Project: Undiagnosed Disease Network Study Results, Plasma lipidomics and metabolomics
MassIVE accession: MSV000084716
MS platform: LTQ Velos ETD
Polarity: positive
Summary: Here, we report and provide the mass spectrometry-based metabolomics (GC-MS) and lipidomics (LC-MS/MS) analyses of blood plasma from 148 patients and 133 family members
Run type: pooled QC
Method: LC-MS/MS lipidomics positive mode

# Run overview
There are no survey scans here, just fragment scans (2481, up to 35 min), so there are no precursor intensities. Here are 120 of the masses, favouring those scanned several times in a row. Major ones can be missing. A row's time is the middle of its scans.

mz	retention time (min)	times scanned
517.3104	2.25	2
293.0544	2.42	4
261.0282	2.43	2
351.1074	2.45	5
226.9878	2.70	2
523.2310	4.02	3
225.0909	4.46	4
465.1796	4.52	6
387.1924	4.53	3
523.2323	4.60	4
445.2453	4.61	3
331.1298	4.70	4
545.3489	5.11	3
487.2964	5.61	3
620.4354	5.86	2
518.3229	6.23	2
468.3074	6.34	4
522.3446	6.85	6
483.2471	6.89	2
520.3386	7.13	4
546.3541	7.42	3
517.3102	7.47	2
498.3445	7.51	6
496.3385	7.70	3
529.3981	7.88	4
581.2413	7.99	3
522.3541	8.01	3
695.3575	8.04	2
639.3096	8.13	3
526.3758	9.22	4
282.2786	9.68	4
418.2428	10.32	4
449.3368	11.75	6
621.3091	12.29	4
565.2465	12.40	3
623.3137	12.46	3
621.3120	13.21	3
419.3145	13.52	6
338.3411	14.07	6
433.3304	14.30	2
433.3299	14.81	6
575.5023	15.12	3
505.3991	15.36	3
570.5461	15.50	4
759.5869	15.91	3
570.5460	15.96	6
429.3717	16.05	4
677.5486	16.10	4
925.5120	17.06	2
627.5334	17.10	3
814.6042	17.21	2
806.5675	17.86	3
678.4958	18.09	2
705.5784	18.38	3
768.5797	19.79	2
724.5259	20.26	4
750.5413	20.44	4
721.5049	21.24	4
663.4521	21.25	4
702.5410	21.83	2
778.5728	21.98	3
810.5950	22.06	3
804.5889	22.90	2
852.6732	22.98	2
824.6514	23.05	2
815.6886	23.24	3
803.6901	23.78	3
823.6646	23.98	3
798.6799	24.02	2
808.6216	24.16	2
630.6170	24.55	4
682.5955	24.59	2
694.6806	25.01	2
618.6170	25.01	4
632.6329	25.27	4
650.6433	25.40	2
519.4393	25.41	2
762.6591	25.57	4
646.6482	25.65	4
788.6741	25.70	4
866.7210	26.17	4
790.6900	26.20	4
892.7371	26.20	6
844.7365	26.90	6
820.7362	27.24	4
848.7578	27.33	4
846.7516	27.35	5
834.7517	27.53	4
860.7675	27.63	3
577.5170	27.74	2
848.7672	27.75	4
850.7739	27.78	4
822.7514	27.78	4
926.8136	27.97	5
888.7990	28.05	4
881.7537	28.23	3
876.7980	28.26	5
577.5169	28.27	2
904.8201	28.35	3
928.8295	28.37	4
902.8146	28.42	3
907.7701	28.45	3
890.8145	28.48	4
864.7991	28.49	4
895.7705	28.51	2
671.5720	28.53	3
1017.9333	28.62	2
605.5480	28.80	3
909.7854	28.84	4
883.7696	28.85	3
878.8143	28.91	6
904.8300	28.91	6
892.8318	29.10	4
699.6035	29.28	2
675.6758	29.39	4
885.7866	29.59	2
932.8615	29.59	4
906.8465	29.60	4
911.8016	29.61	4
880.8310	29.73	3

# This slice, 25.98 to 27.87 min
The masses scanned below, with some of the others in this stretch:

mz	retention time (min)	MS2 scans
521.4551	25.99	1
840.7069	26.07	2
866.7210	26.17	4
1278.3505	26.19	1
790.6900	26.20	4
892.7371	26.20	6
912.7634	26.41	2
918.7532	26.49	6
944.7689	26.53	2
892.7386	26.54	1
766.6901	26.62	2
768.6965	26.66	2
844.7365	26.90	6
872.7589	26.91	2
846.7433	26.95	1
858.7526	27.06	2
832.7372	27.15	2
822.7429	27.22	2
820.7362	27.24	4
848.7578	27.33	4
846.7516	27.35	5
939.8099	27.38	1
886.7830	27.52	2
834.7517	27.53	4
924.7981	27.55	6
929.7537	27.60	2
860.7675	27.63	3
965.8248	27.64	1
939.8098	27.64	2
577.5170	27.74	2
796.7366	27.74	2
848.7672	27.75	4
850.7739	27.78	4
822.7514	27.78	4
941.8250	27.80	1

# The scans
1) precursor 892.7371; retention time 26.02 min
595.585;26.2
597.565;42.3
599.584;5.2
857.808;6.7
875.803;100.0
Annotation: Tentative composition C57H98NO6+. Much of the strong signal is not assigned to this ion.

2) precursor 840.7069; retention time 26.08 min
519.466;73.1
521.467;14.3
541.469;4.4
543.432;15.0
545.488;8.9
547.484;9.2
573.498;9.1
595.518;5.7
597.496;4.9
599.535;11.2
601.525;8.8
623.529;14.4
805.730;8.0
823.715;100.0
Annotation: Tentative composition C53H94NO6+.

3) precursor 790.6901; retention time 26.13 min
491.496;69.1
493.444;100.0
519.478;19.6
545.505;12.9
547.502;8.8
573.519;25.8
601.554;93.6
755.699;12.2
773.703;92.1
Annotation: Ion formula C49H92NO6+; adduct and structure open. This scan alone may not settle the call.

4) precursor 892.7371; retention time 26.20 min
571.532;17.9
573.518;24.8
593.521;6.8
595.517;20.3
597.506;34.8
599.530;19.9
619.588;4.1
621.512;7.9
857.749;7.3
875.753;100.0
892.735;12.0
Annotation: Tentative composition C57H98NO6+. This scan alone may not settle the call. Much of the strong signal is not assigned to this ion.

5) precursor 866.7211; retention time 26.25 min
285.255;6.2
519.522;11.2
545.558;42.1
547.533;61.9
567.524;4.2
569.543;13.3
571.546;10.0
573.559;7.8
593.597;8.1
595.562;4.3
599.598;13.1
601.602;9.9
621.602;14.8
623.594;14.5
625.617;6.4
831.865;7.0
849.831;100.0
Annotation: Tentative composition C55H96NO6+.

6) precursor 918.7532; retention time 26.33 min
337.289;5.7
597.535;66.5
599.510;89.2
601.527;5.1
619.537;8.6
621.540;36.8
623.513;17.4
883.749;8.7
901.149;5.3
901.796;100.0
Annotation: Tentative composition C59H100NO6+.

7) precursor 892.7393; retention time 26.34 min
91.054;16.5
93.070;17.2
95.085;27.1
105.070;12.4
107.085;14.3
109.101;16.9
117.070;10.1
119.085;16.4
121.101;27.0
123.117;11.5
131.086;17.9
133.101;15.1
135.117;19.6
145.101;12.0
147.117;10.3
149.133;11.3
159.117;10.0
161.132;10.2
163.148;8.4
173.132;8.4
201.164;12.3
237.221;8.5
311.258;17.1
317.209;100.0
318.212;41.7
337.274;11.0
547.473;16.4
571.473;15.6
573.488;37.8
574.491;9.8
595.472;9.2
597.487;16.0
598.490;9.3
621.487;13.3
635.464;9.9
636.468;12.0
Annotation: Ion formula C57H98NO6+; adduct and structure open. Estimated probability 0.91.
Peak formulas, by exact mass:
- 91.054: C7H7+
- 93.070: C7H9+
- 95.085: C7H11+
- 105.070: C8H9+
- 107.085: C8H11+
- 109.101: C8H13+
- 117.070: C9H9+
- 119.085: C9H11+
- 121.101: C9H13+
- 123.117: C9H15+
- 131.086: C10H11+
- 133.101: C10H13+
- 135.117: C10H15+
- 145.101: C11H13+
- 147.117: C11H15+
- 149.133: C11H17+
- 159.117: C12H15+
- 161.132: C12H17+
- 163.148: C12H19+
- 173.132: C13H17+
- 201.164: C15H21+
- 237.221: C16H29O+
- 311.258: C19H35O3+
- 337.274: C21H37O3+
- 547.473: C35H63O4+
- 571.473: C37H63O4+
- 573.488: C37H65O4+
- 595.472: C39H63O4+
- 597.487: C39H65O4+
- 621.487: C41H65O4+
- 635.464: C41H63O5+

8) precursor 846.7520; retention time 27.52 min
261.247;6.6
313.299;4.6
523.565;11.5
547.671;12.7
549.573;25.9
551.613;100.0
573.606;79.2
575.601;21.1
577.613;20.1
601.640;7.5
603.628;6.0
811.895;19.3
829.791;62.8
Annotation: Ion formula C53H100NO6+; adduct and structure open. This scan alone may not settle the call.

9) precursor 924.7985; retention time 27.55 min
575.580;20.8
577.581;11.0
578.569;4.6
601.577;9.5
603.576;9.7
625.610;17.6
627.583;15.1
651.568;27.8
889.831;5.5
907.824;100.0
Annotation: Tentative composition C59H106NO6+. Much of the strong signal is not assigned to this ion.

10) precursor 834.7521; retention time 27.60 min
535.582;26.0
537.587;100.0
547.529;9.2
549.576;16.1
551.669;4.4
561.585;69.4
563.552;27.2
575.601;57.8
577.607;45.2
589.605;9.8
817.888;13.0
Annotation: Tentative composition C52H100NO6+. This scan alone may not settle the call.

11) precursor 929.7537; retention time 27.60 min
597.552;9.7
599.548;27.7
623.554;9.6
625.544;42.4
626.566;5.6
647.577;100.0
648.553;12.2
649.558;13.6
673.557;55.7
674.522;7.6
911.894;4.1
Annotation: Ion formula C59H102NaO6+; adduct and structure open. This scan alone may not settle the call.

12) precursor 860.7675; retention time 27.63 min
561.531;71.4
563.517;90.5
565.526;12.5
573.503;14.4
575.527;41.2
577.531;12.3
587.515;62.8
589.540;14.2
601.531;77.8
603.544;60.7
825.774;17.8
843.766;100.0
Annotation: Ion formula C54H102NO6+; adduct and structure open.

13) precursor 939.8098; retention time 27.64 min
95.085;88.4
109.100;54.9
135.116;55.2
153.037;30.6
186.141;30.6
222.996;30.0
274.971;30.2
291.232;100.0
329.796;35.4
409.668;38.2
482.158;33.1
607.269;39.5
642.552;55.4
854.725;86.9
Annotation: Tentative composition C59H107N2O6+. This ion alone may not settle the call.

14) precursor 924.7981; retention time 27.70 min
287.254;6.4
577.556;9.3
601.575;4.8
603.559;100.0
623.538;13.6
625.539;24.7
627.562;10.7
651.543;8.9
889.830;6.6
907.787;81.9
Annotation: Ion formula C59H106NO6+; adduct and structure open. This scan alone may not settle the call. Estimated probability 0.98.
Peak formulas, by exact mass:
- 577.556: C38H73O3+
- 601.575: C37H77O5+
- 603.559: C39H73NO3+•
- 623.538: C42H71O3+
- 625.539: C38H73O6+

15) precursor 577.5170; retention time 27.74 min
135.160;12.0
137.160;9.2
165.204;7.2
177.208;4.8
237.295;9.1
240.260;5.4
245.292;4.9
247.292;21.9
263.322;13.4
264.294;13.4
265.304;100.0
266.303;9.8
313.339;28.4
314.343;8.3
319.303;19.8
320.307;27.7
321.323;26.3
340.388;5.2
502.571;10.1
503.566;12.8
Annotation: Ion formula C37H69O4+; adduct and structure open. This scan alone may not settle the call.

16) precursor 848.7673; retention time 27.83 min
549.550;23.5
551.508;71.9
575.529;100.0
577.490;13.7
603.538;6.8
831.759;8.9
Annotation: Ion formula C53H102NO6+; adduct and structure open. This scan alone may not settle the call.

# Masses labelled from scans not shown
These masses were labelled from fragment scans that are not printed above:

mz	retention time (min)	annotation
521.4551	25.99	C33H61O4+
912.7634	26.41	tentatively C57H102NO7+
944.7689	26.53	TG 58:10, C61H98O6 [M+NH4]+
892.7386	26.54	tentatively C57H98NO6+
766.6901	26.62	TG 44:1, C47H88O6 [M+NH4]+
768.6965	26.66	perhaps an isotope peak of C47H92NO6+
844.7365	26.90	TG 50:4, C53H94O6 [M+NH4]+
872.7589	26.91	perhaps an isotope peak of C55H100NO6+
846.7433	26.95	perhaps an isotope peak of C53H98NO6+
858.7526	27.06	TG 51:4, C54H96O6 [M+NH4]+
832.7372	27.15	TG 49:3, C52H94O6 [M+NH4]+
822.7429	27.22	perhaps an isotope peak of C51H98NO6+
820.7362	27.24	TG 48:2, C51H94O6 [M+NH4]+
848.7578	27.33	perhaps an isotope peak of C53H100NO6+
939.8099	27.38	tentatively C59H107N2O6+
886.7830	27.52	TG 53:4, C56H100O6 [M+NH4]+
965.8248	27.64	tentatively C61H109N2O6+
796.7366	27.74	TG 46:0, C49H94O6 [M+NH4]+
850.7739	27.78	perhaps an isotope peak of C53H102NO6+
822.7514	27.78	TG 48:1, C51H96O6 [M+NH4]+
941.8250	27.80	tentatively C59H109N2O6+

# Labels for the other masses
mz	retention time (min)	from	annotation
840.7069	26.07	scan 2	tentatively C53H94NO6+
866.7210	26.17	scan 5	tentatively C55H96NO6+
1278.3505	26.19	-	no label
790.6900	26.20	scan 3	probably C49H92NO6+
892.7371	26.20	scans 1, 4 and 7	tentatively C57H98NO6+ (the spectrum may be mixed)
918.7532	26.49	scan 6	tentatively C59H100NO6+
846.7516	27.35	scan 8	probably C53H100NO6+
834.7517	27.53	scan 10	tentatively C52H100NO6+
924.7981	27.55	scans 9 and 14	tentatively C59H106NO6+ (the spectrum may be mixed)
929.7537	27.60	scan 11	probably C59H102NaO6+
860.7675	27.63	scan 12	probably C54H102NO6+
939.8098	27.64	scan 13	tentatively C59H107N2O6+
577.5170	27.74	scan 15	probably C37H69O4+
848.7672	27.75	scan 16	probably C53H102NO6+